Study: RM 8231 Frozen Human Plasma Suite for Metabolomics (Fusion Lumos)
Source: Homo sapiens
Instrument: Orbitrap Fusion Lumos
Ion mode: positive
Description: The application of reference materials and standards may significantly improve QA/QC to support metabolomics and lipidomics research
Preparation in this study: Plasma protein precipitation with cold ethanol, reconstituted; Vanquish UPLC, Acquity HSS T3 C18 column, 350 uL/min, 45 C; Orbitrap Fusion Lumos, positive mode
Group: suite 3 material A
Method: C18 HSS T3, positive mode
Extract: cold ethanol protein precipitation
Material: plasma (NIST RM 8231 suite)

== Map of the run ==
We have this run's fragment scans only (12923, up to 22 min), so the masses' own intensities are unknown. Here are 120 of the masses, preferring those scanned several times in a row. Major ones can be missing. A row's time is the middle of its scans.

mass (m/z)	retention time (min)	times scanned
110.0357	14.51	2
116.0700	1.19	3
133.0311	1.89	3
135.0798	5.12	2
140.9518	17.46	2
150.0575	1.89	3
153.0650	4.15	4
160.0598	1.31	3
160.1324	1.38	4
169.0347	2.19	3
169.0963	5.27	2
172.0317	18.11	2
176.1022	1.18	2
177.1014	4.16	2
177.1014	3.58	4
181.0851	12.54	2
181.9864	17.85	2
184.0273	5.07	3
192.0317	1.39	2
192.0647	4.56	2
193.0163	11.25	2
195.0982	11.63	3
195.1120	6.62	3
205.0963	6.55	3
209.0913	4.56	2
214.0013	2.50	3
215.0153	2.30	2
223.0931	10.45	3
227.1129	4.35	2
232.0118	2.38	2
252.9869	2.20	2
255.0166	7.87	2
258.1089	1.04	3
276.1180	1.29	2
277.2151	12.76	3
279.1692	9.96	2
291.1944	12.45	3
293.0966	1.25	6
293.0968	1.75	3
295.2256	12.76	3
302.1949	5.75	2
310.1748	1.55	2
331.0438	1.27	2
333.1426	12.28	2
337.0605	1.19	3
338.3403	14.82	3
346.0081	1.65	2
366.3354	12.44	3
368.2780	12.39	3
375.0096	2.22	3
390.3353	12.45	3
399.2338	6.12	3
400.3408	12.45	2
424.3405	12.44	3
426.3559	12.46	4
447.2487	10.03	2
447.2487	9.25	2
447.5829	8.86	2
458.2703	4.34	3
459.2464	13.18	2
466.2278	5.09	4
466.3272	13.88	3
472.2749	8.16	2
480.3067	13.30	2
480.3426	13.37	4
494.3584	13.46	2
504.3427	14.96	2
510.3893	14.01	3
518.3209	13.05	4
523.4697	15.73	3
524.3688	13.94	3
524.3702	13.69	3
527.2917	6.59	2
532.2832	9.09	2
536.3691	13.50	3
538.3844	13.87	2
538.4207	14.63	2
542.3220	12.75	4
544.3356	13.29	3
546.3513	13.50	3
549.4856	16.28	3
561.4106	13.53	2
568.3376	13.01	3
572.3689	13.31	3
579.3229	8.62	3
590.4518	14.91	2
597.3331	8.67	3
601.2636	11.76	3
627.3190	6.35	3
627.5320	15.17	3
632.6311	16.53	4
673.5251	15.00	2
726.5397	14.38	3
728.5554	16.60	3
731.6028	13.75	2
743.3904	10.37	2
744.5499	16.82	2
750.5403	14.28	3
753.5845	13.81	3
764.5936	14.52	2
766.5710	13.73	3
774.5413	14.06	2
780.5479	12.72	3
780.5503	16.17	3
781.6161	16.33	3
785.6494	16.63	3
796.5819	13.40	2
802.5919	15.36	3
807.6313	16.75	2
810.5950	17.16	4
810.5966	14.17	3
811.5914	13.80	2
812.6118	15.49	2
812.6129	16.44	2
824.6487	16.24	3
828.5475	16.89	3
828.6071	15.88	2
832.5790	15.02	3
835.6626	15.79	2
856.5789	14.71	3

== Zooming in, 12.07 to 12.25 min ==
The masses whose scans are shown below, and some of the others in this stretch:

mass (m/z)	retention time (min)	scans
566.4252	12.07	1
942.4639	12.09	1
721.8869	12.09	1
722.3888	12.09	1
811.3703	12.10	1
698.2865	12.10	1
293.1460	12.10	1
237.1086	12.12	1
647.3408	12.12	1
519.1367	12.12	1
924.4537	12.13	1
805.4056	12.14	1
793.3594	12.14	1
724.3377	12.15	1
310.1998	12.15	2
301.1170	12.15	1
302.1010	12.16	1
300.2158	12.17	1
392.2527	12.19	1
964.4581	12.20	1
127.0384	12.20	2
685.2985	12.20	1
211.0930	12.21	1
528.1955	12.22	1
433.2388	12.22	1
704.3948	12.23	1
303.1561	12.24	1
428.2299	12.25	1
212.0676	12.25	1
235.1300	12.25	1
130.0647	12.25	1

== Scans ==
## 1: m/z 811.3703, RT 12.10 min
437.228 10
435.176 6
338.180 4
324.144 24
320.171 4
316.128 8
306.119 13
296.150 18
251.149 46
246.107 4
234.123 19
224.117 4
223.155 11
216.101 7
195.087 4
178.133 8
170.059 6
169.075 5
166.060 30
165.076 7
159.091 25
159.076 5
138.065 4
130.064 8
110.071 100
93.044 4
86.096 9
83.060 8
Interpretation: Ion C37H51N10O11+, likely [M+H]+ of C37H50N10O11; structure open. A better scan would help confirm this.
Peak assignments: 324.144 = C19H20N2O3+•; 316.128 = C17H14N7+; 306.119 = C14H12N9+; 296.150 = C18H20N2O2+•; 234.123 = C14H18O3+•; 223.155 = C11H19N4O+; 216.101 = C13H14NO2+; 195.087 = C8H11N4O2+; 178.133 = C10H16N3+; 170.059 = C11H8NO+; 169.075 = C11H9N2+; 166.060 = C7H8N3O2+; 165.076 = C7H9N4O+; 159.091 = C10H11N2+; 159.076 = C6H11N2O3+; 130.064 = C9H8N+; 110.071 = C5H8N3+; 93.044 = C5H5N2+; 86.096 = C5H12N+; 83.060 = C4H7N2+

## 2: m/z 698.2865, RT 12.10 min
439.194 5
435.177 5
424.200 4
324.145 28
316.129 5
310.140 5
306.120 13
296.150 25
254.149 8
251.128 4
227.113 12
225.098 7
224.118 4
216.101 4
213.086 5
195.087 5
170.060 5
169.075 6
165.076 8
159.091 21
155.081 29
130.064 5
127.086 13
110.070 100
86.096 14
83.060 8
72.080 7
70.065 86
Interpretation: Ion C31H40N9O10+, likely [M+H]+ of C31H39N9O10; structure open.
Peak assignments: 324.145 = C19H20N2O3+•; 306.120 = C16H14N6O+•; 296.150 = C18H20N2O2+•; 227.113 = C11H17NO4+•; 195.087 = C8H11N4O2+; 170.060 = C11H8NO+; 169.075 = C11H9N2+; 165.076 = C7H9N4O+; 159.091 = C10H11N2+; 155.081 = C7H11N2O2+; 130.064 = C9H8N+; 127.086 = C6H11N2O+; 110.070 = C5H8N3+; 86.096 = C5H12N+; 83.060 = C4H7N2+; 72.080 = C4H10N+; 70.065 = C4H8N+

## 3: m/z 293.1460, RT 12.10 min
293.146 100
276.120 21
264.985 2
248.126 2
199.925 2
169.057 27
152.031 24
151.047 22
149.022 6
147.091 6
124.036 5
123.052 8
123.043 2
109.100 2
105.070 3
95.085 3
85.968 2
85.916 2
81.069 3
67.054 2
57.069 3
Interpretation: A weak lead: FA 8:1 amide of glutamine, C13H22N2O4, [M+Na]+.
Peak assignments: 293.146 = precursor; 169.057 = C5H10N2NaO3+; 152.031 = C5H7NNaO3+; 151.047 = C5H8N2NaO2+; 149.022 = C8H5O3+; 147.091 = C9H11N2+; 124.036 = C4H7NNaO2+; 123.052 = C4H8N2NaO+; 123.043 = C7H7O2+; 109.100 = C8H13+; 105.070 = C8H9+; 95.085 = C7H11+; 81.069 = C6H9+; 67.054 = C5H7+; 57.069 = C4H9+

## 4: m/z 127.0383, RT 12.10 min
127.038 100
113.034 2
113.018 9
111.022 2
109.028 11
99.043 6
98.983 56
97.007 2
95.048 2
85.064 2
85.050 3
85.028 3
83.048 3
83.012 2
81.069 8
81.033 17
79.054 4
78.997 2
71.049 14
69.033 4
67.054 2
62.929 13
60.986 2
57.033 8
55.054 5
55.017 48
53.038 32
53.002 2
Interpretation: The ion is C6H7O3+.
Peak assignments: 127.038 = precursor; 109.028 = C6H5O2+ (loss of H2O); 99.043 = C5H7O2+ (loss of CO); 85.028 = C4H5O2+ (loss of C2H2O); 83.048 = C5H7O+ (loss of CO2); 81.033 = C5H5O+ (loss of CH2O2); 71.049 = C4H7O+ (loss of C2O2); 69.033 = C4H5O+ (loss of C2H2O2); 57.033 = C3H5O+ (loss of C3H2O2); 55.054 = C4H7+ (loss of C2O3); 55.017 = C3H3O+ (loss of C3H4O2); 53.038 = C4H5+ (loss of C2H2O3)

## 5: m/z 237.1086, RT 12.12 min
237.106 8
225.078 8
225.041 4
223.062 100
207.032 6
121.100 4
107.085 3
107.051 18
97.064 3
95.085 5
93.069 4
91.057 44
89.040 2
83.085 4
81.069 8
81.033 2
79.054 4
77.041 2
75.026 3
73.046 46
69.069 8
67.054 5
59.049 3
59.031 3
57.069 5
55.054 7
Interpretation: Likely siloxane background ion.

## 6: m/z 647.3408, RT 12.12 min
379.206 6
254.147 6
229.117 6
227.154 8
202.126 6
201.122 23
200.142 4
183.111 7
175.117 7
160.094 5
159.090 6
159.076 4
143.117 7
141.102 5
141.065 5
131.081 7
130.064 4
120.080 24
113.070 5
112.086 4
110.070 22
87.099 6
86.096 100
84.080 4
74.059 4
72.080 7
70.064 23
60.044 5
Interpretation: Fragments with one fitting formula: 159.090 C10H11N2+, 143.117 C7H15N2O+, 141.065 C6H9N2O2+, 131.081 C5H11N2O2+, 120.080 C8H10N+, 113.070 C5H9N2O+, 110.070 C5H8N3+, 86.096 C5H12N+, 72.080 C4H10N+, 70.064 C4H8N+, 60.044 C2H6NO+. Often a marker: 120.080 (phenylalanine immonium), 110.070 (histidine immonium), 86.096 (leucine or isoleucine immonium); isomers are possible. No confident formula. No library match.

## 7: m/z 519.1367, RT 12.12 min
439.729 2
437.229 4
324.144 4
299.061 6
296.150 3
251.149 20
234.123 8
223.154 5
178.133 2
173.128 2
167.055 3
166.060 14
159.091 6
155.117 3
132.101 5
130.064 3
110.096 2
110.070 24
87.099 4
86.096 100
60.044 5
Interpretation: Likely siloxane background ion. A better scan would help confirm this.

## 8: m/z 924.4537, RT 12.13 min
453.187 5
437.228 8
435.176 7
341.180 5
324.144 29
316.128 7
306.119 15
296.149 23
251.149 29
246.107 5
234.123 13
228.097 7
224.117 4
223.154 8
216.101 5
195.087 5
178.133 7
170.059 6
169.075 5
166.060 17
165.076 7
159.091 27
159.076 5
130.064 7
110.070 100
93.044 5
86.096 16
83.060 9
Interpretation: Tentative composition C43H62N11O12+. This ion alone may not settle the call.
Peak assignments: 316.128 = C17H14N7+; 306.119 = C14H12N9+; 296.149 = C18H20N2O2+•; 251.149 = C12H19N4O2+; 234.123 = C12H16N3O2+; 224.117 = C14H14N3+; 223.154 = C11H19N4O+; 216.101 = C13H14NO2+; 195.087 = C8H11N4O2+; 178.133 = C10H16N3+; 170.059 = C11H8NO+; 169.075 = C11H9N2+; 166.060 = C7H8N3O2+; 165.076 = C7H9N4O+; 159.091 = C10H11N2+; 159.076 = C6H11N2O3+; 130.064 = C9H8N+; 110.070 = C5H8N3+; 93.044 = C5H5N2+; 86.096 = C5H12N+; 83.060 = C4H7N2+

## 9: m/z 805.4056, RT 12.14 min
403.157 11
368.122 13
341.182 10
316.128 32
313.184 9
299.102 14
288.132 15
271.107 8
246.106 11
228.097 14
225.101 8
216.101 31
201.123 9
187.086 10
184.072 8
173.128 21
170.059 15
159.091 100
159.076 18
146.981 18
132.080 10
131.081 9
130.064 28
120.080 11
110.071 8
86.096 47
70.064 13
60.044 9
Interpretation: Tentatively CC(C)CC(NC(=O)C(C)NC(=O)C(CO)NC(=O)C(CC(C)C)NC(=O)C(Cc1c[nH]c2ccccc12)NC(=O)C(CCC(=O)O)NC(=O)C(N)CO)C(=O)O or a related isomer (C37H56N8O12, [M+H]+).
Peak assignments: 299.102 = C17H11N6+; 288.132 = C15H18N3O3+; 246.106 = C9H16N3O5+; 225.101 = C14H13N2O+; 216.101 = C13H14NO2+; 201.123 = C9H17N2O3+; 187.086 = C11H11N2O+; 173.128 = C8H17N2O2+; 170.059 = C11H8NO+; 159.091 = C10H11N2+; 159.076 = C6H11N2O3+; 132.080 = C9H10N+; 131.081 = C5H11N2O2+; 130.064 = C9H8N+; 120.080 = C8H10N+; 110.071 = C5H8N3+; 86.096 = C5H12N+; 70.064 = C4H8N+; 60.044 = C2H6NO+

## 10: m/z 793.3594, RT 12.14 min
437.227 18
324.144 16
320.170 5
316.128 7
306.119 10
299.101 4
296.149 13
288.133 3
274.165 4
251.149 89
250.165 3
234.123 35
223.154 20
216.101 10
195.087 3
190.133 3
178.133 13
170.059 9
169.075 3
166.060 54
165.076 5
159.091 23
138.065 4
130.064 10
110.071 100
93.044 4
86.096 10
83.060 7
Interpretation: Appears at about the same time as scan 1, and together they fit one molecule, C37H50N10O11, as [M+H]+ there and [M+H-H2O]+ here. The ion is then C37H49N10O10+.
Peak assignments: 324.144 = C17H18N5O2+; 306.119 = C14H12N9+; 296.149 = C16H18N5O+; 251.149 = C12H19N4O2+; 234.123 = C12H16N3O2+; 223.154 = C11H19N4O+; 216.101 = C13H14NO2+; 178.133 = C10H16N3+; 170.059 = C11H8NO+; 166.060 = C7H8N3O2+; 165.076 = C7H9N4O+; 159.091 = C10H11N2+; 138.065 = C6H8N3O+; 130.064 = C9H8N+; 110.071 = C5H8N3+; 86.096 = C5H12N+; 83.060 = C4H7N2+

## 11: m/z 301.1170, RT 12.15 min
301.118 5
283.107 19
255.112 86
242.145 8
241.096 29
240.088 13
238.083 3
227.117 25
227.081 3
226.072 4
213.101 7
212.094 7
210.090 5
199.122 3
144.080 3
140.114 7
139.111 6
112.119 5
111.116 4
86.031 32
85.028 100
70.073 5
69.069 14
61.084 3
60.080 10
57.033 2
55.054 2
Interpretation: Ion C16H17N2O4+, likely [M+H]+ of C16H16N2O4; structure open.
Peak assignments: 301.118 = precursor; 283.107 = C16H15N2O3+ (loss of H2O); 255.112 = C15H15N2O2+ (loss of CH2O2); 241.096 = C14H13N2O2+ (loss of C2H4O2); 240.088 = C14H12N2O2+•; 227.117 = C14H15N2O+ (loss of C2H2O3); 213.101 = C13H13N2O+ (loss of C3H4O3); 210.090 = C14H12NO+ (loss of C2H5NO3); 85.028 = C4H5O2+; 69.069 = C5H9+; 60.080 = C3H10N+

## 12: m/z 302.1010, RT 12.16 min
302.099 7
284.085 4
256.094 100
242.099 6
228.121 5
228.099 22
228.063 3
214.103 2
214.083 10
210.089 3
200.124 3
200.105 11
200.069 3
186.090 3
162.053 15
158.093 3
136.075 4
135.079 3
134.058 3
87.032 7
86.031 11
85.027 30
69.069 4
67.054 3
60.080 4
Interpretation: The ion is C16H16NO5+.

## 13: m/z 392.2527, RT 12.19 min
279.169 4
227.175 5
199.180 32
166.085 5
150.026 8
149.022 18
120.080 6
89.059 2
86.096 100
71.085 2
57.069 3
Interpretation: Tentatively Leu-Leu-Phe, CC(C)CC(N)C(=O)NC(CC(C)C)C(=O)NC(Cc1ccccc1)C(=O)O or a related isomer (C21H33N3O4, [M+H]+). Class: Polypeptides.
Peak assignments: 227.175 = C12H23N2O2+; 199.180 = C11H23N2O+; 166.085 = C9H12NO2+; 149.022 = C8H5O3+; 120.080 = C8H10N+; 86.096 = C5H12N+
Possible structures for C21H33N3O4 [M+H]+ (probability): 0.23 Leu-Leu-Phe, CC(C)CC(N)C(=O)NC(CC(C)C)C(=O)NC(Cc1ccccc1)C(=O)O; 0.10 Leu-Ile-Phe, CCC(C)C(NC(=O)C(N)CC(C)C)C(=O)NC(Cc1ccccc1)C(=O)O; 0.06 Ile-Leu-Phe, CCC(C)C(N)C(=O)NC(CC(C)C)C(=O)NC(Cc1ccccc1)C(=O)O; 0.06 Ile-Ile-Phe, CCC(C)C(N)C(=O)NC(C(=O)NC(Cc1ccccc1)C(=O)O)C(C)CC; 0.55 none of these

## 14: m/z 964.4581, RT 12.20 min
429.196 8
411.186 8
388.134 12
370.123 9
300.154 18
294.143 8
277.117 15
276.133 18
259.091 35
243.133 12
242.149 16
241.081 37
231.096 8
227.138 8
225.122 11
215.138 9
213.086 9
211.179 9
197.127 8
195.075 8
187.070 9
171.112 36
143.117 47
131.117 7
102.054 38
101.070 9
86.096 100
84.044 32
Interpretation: Ion C43H66N9O16+, likely [M+H]+ of C43H65N9O16; structure open.
Peak assignments: 411.186 = C19H23N8O3+; 388.134 = C16H18N7O5+; 370.123 = C16H16N7O4+; 276.133 = C14H18N3O3+; 242.149 = C11H20N3O3+; 231.096 = C9H15N2O5+; 227.138 = C11H19N2O3+; 225.122 = C11H17N2O3+; 215.138 = C10H19N2O3+; 211.179 = C12H23N2O+; 197.127 = C10H17N2O2+; 195.075 = C9H11N2O3+; 187.070 = C7H11N2O4+; 171.112 = C8H15N2O2+; 143.117 = C7H15N2O+; 131.117 = C6H15N2O+; 102.054 = C4H8NO2+; 101.070 = C4H9N2O+; 86.096 = C5H12N+; 84.044 = C4H6NO+

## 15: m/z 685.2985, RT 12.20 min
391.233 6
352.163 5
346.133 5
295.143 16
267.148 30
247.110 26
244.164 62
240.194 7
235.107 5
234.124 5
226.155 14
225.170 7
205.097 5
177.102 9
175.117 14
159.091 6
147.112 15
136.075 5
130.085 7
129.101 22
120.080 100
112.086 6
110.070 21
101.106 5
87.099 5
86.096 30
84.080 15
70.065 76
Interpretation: Fragments with one fitting formula: 159.091 C10H11N2+, 147.112 C6H15N2O2+, 136.075 C8H10NO+, 130.085 C6H12NO2+, 129.101 C6H13N2O+, 120.080 C8H10N+, 112.086 C5H10N3+, 110.070 C5H8N3+, 101.106 C5H13N2+, 86.096 C5H12N+, 84.080 C5H10N+, 70.065 C4H8N+. Often a marker: 120.080 (phenylalanine immonium), 110.070 (histidine immonium), 86.096 (leucine or isoleucine immonium); isomers are possible. No confident formula. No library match.

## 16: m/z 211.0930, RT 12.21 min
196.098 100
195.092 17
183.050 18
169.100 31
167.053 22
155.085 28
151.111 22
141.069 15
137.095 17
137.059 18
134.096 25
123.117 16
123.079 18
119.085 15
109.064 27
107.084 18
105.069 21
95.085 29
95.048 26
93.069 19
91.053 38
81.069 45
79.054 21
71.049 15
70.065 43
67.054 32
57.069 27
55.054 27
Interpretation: Fragments with one fitting formula: 137.059 C8H9O2+, 134.096 C9H12N+, 95.085 C7H11+, 81.069 C6H9+, 71.049 C4H7O+, 70.065 C4H8N+, 67.054 C5H7+, 57.069 C4H9+, 55.054 C4H7+. Often a marker: 70.065 (proline immonium); isomers are possible. No confident formula. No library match.

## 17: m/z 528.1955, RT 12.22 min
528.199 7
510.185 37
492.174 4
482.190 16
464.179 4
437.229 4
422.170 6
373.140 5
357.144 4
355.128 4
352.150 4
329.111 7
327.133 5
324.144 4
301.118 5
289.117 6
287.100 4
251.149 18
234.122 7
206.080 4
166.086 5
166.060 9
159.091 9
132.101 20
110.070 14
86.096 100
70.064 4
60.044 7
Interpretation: Losses from the precursor: CH2O2 to 482.190. Fragments with one fitting formula: 166.086 C9H12NO2+, 159.091 C10H11N2+, 132.101 C6H14NO2+, 110.070 C5H8N3+, 86.096 C5H12N+, 60.044 C2H6NO+. Often a marker: 86.096 (leucine or isoleucine immonium); isomers are possible. No confident formula. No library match.

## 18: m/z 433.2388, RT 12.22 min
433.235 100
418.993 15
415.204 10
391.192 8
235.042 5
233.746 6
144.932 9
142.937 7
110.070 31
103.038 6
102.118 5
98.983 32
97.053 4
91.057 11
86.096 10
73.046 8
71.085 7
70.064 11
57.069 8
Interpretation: Losses from the precursor: C3H6 to 391.192. Fragments with one fitting formula: 110.070 C5H8N3+, 103.038 C4H7O3+, 86.096 C5H12N+, 71.085 C5H11+, 70.064 C4H8N+, 57.069 C4H9+. Often a marker: 110.070 (histidine immonium), 86.096 (leucine or isoleucine immonium), 70.064 (proline immonium); isomers are possible. No confident formula. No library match.

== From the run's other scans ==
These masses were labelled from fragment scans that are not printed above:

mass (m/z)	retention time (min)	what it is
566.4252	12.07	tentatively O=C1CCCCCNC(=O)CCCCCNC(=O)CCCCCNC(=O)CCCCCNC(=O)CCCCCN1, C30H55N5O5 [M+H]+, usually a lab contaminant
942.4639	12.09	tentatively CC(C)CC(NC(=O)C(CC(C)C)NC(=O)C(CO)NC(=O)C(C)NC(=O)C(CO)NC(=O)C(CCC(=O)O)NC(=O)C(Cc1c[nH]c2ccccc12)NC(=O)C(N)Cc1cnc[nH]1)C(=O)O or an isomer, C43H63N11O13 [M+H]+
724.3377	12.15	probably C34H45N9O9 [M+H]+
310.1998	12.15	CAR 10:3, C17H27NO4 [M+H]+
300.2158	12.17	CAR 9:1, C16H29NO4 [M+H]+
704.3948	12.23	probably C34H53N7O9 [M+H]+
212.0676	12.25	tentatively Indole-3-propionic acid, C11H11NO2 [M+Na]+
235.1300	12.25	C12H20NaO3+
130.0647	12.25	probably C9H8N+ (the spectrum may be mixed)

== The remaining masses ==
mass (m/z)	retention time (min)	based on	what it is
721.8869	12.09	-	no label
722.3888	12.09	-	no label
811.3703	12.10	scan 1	probably C37H50N10O11 [M+H]+
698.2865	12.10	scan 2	probably C31H39N9O10 [M+H]+
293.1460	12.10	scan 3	tentatively FA 8:1 amide of glutamine, C13H22N2O4 [M+Na]+
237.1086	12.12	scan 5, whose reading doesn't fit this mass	no label
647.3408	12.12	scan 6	no label
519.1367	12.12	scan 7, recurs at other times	probably a siloxane background ion (perhaps background, or a peak's tail)
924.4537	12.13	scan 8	tentatively C43H62N11O12+
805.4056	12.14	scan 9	tentatively CC(C)CC(NC(=O)C(C)NC(=O)C(CO)NC(=O)C(CC(C)C)NC(=O)C(Cc1c[nH]c2ccccc12)NC(=O)C(CCC(=O)O)NC(=O)C(N)CO)C(=O)O or an isomer, C37H56N8O12 [M+H]+
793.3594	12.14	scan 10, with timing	probably [M+H-H2O]+ of the molecule that gives 811.3703 (C37H50N10O11)
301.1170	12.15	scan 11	probably C16H16N2O4 [M+H]+
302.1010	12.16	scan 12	probably C16H16NO5+
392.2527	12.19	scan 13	tentatively Leu-Leu-Phe or an isomer, C21H33N3O4 [M+H]+
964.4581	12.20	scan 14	probably C43H65N9O16 [M+H]+
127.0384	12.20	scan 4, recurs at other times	C6H7O3+ (perhaps background, or a peak's tail)
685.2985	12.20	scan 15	no label
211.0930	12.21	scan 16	no label
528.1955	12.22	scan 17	no label
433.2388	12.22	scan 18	no label
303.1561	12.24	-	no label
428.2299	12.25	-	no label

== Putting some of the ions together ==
- At 12.10 min, 2 masses probably come from one molecule, C37H50N10O11: 811.3703 [M+H]+ and 793.3594 [M+H-H2O]+.